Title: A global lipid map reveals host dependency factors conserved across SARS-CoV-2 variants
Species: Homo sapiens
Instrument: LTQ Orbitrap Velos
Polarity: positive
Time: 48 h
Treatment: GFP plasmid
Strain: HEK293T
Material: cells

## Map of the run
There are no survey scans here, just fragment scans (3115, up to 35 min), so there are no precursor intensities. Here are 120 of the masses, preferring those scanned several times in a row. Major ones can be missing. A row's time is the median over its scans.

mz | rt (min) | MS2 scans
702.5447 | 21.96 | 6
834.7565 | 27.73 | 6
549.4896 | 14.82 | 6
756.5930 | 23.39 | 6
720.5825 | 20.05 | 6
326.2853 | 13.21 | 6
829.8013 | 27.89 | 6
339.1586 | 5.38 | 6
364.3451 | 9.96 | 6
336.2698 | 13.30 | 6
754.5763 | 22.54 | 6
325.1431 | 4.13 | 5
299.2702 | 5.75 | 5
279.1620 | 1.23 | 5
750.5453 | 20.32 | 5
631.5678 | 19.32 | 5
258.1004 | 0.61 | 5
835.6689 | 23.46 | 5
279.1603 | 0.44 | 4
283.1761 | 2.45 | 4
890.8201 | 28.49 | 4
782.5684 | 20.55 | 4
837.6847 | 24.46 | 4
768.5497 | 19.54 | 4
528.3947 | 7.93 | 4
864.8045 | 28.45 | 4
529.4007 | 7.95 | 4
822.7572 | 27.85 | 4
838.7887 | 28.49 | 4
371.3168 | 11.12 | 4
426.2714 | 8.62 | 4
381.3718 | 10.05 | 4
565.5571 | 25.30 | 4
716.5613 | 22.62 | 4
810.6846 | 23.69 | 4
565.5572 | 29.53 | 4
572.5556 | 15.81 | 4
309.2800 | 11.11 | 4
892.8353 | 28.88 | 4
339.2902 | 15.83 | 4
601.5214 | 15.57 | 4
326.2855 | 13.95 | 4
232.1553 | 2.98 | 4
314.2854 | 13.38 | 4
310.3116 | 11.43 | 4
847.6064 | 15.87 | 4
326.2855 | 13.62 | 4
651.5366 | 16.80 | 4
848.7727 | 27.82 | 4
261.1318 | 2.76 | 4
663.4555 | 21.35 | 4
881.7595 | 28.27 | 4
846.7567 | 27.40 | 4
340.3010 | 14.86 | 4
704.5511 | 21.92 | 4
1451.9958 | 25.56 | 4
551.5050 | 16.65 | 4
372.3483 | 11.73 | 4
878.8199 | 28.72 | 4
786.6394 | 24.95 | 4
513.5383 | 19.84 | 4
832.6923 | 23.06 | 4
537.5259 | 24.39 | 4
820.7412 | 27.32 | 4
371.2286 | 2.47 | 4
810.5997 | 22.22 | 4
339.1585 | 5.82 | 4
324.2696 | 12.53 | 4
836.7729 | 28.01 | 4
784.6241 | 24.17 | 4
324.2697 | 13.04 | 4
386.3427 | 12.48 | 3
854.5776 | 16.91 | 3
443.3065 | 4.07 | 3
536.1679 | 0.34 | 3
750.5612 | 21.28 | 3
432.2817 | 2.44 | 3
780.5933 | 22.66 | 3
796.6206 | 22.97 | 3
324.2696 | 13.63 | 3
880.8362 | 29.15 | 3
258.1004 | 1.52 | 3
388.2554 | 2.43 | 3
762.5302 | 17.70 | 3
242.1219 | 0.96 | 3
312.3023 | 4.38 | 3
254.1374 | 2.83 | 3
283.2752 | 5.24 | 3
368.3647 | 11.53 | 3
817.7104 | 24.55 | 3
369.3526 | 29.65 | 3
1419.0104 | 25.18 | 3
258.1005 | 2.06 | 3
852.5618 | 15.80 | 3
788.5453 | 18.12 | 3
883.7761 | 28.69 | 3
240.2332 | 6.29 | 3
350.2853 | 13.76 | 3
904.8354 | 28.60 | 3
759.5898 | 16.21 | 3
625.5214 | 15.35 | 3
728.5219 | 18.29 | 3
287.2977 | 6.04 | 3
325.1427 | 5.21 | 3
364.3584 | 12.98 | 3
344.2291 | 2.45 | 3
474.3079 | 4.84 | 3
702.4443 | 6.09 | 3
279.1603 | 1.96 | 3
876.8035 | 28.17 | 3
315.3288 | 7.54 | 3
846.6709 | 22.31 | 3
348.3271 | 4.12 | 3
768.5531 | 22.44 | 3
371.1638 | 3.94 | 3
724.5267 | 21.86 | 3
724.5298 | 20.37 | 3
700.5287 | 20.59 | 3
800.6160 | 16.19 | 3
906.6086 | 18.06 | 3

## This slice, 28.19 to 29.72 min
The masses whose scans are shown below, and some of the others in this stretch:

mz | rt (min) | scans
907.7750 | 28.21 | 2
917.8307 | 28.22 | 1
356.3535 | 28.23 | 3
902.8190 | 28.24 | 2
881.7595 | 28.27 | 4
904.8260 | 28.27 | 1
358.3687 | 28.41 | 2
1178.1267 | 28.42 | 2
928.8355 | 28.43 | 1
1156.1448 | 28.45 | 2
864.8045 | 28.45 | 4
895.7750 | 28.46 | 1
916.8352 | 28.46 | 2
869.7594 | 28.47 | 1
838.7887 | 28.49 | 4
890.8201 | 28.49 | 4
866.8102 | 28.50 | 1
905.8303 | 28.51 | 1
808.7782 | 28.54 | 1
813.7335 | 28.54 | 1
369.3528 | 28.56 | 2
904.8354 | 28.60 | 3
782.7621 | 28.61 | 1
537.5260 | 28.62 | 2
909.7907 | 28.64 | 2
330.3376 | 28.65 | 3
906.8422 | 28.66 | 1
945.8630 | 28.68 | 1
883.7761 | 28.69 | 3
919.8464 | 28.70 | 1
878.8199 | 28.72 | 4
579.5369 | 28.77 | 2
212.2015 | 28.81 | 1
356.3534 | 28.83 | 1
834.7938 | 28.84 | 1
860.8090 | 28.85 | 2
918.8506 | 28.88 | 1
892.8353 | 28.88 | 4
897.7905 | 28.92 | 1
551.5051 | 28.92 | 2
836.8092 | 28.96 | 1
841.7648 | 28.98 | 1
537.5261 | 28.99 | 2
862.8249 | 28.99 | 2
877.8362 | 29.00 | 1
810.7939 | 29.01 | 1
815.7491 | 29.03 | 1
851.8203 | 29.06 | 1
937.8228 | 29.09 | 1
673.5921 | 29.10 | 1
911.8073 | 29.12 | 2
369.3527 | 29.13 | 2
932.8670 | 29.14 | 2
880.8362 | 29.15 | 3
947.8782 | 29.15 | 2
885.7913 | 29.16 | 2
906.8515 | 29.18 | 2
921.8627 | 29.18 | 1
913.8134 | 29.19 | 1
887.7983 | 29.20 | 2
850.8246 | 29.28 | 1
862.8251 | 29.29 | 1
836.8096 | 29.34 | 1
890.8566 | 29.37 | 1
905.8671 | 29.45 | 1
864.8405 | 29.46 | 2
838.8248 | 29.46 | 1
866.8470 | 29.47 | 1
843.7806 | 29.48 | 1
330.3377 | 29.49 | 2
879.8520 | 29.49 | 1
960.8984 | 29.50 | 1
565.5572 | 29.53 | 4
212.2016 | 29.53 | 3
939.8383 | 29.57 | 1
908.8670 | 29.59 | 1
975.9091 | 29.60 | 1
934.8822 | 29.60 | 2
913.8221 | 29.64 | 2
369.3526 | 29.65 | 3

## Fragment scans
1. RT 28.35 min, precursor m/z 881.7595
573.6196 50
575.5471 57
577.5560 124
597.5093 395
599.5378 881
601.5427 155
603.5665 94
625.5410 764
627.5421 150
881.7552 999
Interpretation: Likely formula C55H102O6 ([M+Na]+, ion C55H102NaO6+). (p = 0.91). Likely class: Glycerolipids. This scan alone may not settle the call.
Annotated peaks:
599.5378 C38H72NaO3+
881.7552 C55H102NaO6+ precursor

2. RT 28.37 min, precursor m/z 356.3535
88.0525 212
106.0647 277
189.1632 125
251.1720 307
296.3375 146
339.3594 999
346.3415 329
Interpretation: Ion formula probably C22H46NO2+. Much of the strong signal is not assigned to this ion.

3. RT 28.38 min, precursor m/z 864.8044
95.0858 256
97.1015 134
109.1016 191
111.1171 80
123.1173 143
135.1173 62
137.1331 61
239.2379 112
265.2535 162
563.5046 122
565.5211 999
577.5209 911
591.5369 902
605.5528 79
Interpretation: [M+NH4]+ of TG 51:1, C54H102O6 (rule-based lipid annotation). Only the total of carbons and double bonds is known.
Annotated peaks:
95.0858 C7H11+
97.1015 C7H13+
109.1016 C8H13+
111.1171 C8H15+
123.1173 C9H15+
135.1173 C10H15+
137.1331 C10H17+
239.2379 C16H31O+
265.2535 C18H33O+
563.5046 C36H67O4+
565.5211 C36H69O4+
577.5209 C37H69O4+
591.5369 C38H71O4+
605.5528 C39H73O4+

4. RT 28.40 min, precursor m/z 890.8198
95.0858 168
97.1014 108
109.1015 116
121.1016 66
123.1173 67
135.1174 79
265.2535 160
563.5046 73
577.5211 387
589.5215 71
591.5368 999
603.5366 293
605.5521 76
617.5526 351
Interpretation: Lipid: TG 53:2 (C56H104O6, [M+NH4]+). Sum composition; the individual chains are not resolved.
Annotated peaks:
95.0858 C7H11+
97.1014 C7H13+
109.1015 C8H13+
121.1016 C9H13+
123.1173 C9H15+
135.1174 C10H15+
265.2535 C18H33O+
563.5046 C36H67O4+
577.5211 C37H69O4+
589.5215 C38H69O4+
591.5368 C38H71O4+
603.5366 C39H71O4+
605.5521 C39H73O4+
617.5526 C40H73O4+

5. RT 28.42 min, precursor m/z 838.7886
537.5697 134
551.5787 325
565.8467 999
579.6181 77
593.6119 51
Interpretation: Ion formula probably C52H104NO6+. Much of the strong signal is not assigned to this ion.

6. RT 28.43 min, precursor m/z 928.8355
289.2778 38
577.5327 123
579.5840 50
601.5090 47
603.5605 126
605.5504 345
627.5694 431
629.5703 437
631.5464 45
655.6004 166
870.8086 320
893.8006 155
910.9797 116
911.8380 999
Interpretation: Ion formula C59H110NO6+; adduct and structure open.

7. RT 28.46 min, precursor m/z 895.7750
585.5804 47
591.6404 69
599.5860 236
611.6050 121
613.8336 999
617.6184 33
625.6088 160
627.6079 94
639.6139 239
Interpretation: Comes out with scan 4, and together they fit one molecule, C56H104O6, as [M+NH4]+ there and [M+Na]+ here. So this ion is probably C56H104NaO6+.

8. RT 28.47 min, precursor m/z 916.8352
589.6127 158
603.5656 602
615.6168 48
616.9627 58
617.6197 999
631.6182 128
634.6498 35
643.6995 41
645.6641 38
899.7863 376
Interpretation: Ion formula probably C58H110NO6+.

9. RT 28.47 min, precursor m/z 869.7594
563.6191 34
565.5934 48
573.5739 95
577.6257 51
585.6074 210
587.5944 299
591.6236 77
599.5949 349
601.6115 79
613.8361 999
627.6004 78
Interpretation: Elutes with scan 3, and together they fit one molecule, C54H102O6, as [M+NH4]+ there and [M+Na]+ here. Without that clue: Ion formula probably C56H101O6+. This scan alone may not settle the call.

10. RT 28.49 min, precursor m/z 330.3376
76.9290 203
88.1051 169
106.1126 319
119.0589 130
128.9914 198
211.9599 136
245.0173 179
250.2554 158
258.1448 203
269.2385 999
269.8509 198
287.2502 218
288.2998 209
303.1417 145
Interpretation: Ion formula probably C20H44NO2+. Much of the strong signal is not assigned to this ion.

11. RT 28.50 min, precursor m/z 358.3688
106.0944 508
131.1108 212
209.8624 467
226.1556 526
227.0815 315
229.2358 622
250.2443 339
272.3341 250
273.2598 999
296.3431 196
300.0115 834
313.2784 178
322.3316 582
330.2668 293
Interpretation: Ion formula probably C22H48NO2+. Much of the strong signal is not assigned to this ion.

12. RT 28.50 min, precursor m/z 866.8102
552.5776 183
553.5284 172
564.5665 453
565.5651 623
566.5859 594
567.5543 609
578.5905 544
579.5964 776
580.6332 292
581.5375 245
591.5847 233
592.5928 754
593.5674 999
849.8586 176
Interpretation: Ion formula probably C54H106NO6+. The selected precursor is its M+2 isotope peak.

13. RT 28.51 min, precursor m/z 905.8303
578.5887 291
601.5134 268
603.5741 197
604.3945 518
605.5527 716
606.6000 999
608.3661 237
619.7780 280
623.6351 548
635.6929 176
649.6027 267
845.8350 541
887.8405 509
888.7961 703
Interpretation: Ion formula probably C56H109N2O6+. Another ion of the same compound would help confirm this.

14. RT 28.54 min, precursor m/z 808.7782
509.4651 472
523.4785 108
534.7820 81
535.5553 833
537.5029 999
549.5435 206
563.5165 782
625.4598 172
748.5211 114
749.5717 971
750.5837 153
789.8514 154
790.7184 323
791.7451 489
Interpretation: Ion formula probably C51H102NO5+. This scan alone may not settle the call. Much of the strong signal is not assigned to this ion.

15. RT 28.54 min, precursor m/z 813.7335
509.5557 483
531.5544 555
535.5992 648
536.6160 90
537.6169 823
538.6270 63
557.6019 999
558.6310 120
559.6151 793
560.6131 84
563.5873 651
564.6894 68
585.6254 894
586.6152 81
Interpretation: Ion formula probably C51H98NaO5+. Another ion of the same compound would help confirm this.

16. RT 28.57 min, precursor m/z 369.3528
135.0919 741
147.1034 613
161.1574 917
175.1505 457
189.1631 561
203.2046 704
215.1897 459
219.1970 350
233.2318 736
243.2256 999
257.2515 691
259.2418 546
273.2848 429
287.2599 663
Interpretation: Ion formula probably C27H45+. This scan alone may not settle the call. Much of the strong signal is not assigned to this ion.

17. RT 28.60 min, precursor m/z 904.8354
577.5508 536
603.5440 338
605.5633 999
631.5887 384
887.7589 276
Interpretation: Ion formula probably C57H110NO6+. This scan alone may not settle the call.

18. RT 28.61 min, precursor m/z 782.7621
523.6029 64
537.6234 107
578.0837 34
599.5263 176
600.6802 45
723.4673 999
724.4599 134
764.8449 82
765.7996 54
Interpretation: Ion formula probably C49H100NO5+. This scan alone may not settle the call. Much of the strong signal is not assigned to this ion.

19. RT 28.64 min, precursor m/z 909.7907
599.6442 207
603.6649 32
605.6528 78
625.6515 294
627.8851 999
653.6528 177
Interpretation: Ion formula C57H106NaO6+; adduct and structure open. This scan alone may not settle the call.

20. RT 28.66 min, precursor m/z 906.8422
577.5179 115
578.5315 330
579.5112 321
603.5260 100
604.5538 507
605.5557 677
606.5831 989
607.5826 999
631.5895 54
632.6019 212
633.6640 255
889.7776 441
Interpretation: Ion formula probably C57H110NO6+. The selected precursor is its M+2 isotope peak.

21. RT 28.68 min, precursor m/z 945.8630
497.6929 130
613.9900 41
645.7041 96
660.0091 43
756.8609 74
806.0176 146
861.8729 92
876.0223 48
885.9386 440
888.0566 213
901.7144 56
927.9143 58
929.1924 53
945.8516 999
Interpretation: Ion formula probably C59H113N2O6+. Another ion of the same compound would help confirm this.

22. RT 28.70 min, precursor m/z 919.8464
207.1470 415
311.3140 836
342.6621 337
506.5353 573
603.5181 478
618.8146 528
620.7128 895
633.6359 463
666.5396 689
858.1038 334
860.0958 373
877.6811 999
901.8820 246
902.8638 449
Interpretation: Ion formula probably C57H111N2O6+. Another ion of the same compound would help confirm this.

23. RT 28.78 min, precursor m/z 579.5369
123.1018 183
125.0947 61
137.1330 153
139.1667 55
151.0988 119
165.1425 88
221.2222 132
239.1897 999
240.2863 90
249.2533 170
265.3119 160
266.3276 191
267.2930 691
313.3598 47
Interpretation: Ion formula C37H71O4+; adduct and structure open. This scan alone may not settle the call. Much of the strong signal is not assigned to this ion.

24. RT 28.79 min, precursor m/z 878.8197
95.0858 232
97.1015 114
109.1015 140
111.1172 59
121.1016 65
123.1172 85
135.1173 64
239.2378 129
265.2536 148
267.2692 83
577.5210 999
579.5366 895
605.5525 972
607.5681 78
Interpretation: Lipid: TG 52:1 (C55H104O6, [M+NH4]+). Sum composition; the individual chains are not resolved.
Annotated peaks:
95.0858 C7H11+
97.1015 C7H13+
109.1015 C8H13+
111.1172 C8H15+
121.1016 C9H13+
123.1172 C9H15+
135.1173 C10H15+
239.2378 C16H31O+
265.2536 C18H33O+
267.2692 C18H35O+
577.5210 C37H69O4+
579.5366 C37H71O4+
605.5525 C39H73O4+
607.5681 C39H75O4+

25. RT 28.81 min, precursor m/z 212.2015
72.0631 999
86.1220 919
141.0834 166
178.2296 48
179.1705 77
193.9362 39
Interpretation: Ion formula probably C13H26NO+. Much of the strong signal is not assigned to this ion.

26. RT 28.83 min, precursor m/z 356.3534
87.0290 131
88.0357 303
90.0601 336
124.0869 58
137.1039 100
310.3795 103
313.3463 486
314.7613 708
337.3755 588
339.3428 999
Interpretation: Ion formula C22H46NO2+; adduct and structure open. Much of the strong signal is not assigned to this ion.

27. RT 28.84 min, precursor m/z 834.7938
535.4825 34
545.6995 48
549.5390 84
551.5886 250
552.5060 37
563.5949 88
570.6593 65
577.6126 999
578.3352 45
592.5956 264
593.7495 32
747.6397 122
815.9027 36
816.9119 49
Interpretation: Ion formula probably C53H104NO5+.

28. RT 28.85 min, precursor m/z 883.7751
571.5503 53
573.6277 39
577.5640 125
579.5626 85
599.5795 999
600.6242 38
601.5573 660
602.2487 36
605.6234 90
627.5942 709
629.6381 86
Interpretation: Appears at about the same time as scan 24, and the two masses fit one molecule, C55H104O6, as [M+NH4]+ there and [M+Na]+ here. The ion is then C55H104NaO6+.
Annotated peaks:
599.5795 C41H75O2+
601.5573 C40H73O3+
627.5942 C39H79O5+

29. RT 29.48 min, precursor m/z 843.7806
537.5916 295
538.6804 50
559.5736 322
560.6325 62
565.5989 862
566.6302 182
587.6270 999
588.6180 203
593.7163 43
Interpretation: Ion formula probably C53H104NaO5+. Another ion of the same compound would help confirm this.

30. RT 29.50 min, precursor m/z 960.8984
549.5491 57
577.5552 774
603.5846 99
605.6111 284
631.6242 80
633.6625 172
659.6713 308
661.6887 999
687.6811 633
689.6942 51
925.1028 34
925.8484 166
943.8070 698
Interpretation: Ion formula C61H118NO6+; adduct and structure open. This scan alone may not settle the call.

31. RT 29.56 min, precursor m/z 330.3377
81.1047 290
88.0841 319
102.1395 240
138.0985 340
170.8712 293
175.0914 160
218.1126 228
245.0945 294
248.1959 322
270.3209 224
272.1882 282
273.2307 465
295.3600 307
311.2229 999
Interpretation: Ion formula C20H44NO2+; adduct and structure open. Much of the strong signal is not assigned to this ion.

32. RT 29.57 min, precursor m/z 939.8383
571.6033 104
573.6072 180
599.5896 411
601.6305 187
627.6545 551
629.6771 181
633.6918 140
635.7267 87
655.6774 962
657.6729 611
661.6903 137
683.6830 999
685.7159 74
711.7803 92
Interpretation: Ion formula probably C59H112NaO6+. This scan alone may not settle the call.

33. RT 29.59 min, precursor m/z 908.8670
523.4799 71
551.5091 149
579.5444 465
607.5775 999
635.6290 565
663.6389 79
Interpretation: Ion formula C57H114NO6+; adduct and structure open. This scan alone may not settle the call.

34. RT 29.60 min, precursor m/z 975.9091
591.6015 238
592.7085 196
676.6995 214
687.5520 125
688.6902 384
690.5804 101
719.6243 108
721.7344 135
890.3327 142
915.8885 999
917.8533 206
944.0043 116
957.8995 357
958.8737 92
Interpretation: Ion formula C61H119N2O6+; adduct and structure open. Another ion of the same compound would help confirm this. (p = 0.93).
Annotated peaks:
676.6995 C45H90NO2+
690.5804 C43H78O6+•
915.8885 C59H115N2O4+ loss of C2H4O2
957.8995 C61H117N2O5+ loss of H2O

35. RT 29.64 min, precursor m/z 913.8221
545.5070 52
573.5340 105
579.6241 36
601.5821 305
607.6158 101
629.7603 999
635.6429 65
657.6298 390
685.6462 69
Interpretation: Ion formula probably C57H110NaO6+.

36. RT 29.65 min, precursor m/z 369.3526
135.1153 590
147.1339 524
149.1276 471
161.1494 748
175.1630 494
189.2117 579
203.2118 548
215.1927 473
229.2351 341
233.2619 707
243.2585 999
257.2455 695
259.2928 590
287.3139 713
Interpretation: Ion formula C27H45+; adduct and structure open. This scan alone may not settle the call. Much of the strong signal is not assigned to this ion.

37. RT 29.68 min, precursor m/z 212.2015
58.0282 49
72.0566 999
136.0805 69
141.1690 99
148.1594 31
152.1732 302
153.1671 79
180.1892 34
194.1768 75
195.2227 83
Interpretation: Ion formula probably C13H26NO+. (p = 0.70).
Annotated peaks:
58.0282 C2H4NO+

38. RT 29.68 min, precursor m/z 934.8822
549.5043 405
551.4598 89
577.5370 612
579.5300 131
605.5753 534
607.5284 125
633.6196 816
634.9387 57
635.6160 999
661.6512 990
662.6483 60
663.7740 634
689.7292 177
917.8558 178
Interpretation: Ion formula C59H116NO6+; adduct and structure open.

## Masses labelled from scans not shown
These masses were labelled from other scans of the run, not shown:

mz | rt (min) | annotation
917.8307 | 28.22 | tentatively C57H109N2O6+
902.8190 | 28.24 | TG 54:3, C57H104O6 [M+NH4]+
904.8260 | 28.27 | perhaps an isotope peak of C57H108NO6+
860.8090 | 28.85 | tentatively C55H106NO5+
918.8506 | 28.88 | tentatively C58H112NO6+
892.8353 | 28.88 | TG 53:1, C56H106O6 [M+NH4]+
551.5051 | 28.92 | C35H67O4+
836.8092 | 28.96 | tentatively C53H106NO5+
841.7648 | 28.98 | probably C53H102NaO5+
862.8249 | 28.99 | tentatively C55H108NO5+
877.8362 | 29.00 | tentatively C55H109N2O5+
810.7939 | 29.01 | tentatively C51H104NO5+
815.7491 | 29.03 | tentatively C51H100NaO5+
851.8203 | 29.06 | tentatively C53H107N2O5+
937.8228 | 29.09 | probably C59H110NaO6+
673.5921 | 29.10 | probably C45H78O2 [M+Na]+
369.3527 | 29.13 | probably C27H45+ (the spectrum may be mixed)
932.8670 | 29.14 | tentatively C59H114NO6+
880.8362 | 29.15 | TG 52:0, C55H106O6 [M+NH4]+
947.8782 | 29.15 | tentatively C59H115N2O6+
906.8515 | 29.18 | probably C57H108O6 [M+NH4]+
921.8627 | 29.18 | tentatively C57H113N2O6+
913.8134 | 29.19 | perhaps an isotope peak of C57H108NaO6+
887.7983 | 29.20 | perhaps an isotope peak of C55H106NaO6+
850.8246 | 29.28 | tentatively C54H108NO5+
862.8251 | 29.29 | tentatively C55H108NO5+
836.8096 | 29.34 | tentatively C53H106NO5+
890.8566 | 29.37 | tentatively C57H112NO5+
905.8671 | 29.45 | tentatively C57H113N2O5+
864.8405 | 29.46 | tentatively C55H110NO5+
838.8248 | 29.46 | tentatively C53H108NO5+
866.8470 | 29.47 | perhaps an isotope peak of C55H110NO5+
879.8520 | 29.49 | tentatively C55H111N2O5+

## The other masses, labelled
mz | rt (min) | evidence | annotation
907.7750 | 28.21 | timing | probably [M+Na]+ of the molecule that gives 902.8190 (TG 54:3)
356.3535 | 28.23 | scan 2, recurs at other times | tentatively C22H46NO2+ (the spectrum may be mixed) (perhaps background, or a peak's tail)
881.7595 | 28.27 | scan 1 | probably C55H102O6 [M+Na]+
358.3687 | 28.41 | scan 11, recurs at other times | tentatively C22H48NO2+ (the spectrum may be mixed) (perhaps background, or a peak's tail)
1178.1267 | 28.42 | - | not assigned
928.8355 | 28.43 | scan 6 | probably C59H110NO6+
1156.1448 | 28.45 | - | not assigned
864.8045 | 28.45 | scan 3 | TG 51:1, C54H102O6 [M+NH4]+
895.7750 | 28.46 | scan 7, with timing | probably [M+Na]+ of the molecule that gives 890.8201 (TG 53:2)
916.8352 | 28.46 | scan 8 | tentatively C58H110NO6+
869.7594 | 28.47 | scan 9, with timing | tentatively C56H101O6+, though it may just be [M+Na]+ of the molecule that gives 864.8045 (TG 51:1)
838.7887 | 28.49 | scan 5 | tentatively C52H104NO6+ (the spectrum may be mixed)
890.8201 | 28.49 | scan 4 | TG 53:2, C56H104O6 [M+NH4]+
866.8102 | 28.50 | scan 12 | perhaps an isotope peak of C54H106NO6+
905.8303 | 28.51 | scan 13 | tentatively C56H109N2O6+
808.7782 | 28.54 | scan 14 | tentatively C51H102NO5+ (the spectrum may be mixed)
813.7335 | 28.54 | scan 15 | tentatively C51H98NaO5+
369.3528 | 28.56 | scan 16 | tentatively C27H45+ (the spectrum may be mixed)
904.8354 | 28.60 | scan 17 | tentatively C57H110NO6+
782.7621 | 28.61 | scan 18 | tentatively C49H100NO5+ (the spectrum may be mixed)
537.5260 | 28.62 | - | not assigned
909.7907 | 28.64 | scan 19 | probably C57H106NaO6+
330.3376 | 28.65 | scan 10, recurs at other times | tentatively C20H44NO2+ (the spectrum may be mixed) (perhaps background, or a peak's tail)
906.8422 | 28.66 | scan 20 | perhaps an isotope peak of C57H110NO6+
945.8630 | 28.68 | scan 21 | tentatively C59H113N2O6+
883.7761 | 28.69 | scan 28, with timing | probably [M+Na]+ of the molecule that gives 878.8199 (TG 52:1)
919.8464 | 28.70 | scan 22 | tentatively C57H111N2O6+
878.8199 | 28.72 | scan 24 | TG 52:1, C55H104O6 [M+NH4]+
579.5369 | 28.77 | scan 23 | probably C37H71O4+ (the spectrum may be mixed)
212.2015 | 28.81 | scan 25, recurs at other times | tentatively C13H26NO+ (the spectrum may be mixed) (perhaps background, or a peak's tail)
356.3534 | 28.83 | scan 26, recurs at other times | probably C22H46NO2+ (the spectrum may be mixed) (perhaps background, or a peak's tail)
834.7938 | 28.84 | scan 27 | tentatively C53H104NO5+
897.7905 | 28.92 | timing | probably [M+Na]+ of the molecule that gives 892.8353 (TG 53:1)
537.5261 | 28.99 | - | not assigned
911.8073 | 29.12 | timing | probably [M+Na]+ of the molecule that gives 906.8515 (C57H108O6)
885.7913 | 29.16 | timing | probably [M+Na]+ of the molecule that gives 880.8362 (TG 52:0)
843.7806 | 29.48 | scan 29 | tentatively C53H104NaO5+
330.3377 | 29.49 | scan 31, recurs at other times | probably C20H44NO2+ (the spectrum may be mixed) (perhaps background, or a peak's tail)
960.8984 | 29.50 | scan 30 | probably C61H118NO6+
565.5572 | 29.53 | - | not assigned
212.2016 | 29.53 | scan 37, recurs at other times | tentatively C13H26NO+ (perhaps background, or a peak's tail)
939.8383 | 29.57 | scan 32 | tentatively C59H112NaO6+
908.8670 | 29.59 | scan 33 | probably C57H114NO6+
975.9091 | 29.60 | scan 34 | probably C61H119N2O6+
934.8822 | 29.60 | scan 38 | probably C59H116NO6+
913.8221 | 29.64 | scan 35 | tentatively C57H110NaO6+
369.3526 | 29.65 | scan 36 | probably C27H45+ (the spectrum may be mixed)

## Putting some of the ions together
- At 28.24 min, 2 masses probably come from one molecule, TG 54:3 (C57H104O6): 902.8190 [M+NH4]+ and 907.7750 [M+Na]+.
- At 28.49 min, 2 masses probably come from one molecule, TG 53:2 (C56H104O6): 890.8201 [M+NH4]+ and 895.7750 [M+Na]+.
- At 28.72 min, 2 masses probably come from one molecule, TG 52:1 (C55H104O6): 878.8199 [M+NH4]+ and 883.7761 [M+Na]+.
- At 28.88 min, 2 masses probably come from one molecule, TG 53:1 (C56H106O6): 892.8353 [M+NH4]+ and 897.7905 [M+Na]+.
- At 29.15 min, 2 masses probably come from one molecule, TG 52:0 (C55H106O6): 880.8362 [M+NH4]+ and 885.7913 [M+Na]+.
- At 29.18 min, 2 masses probably come from one molecule, C57H108O6: 906.8515 [M+NH4]+ and 911.8073 [M+Na]+.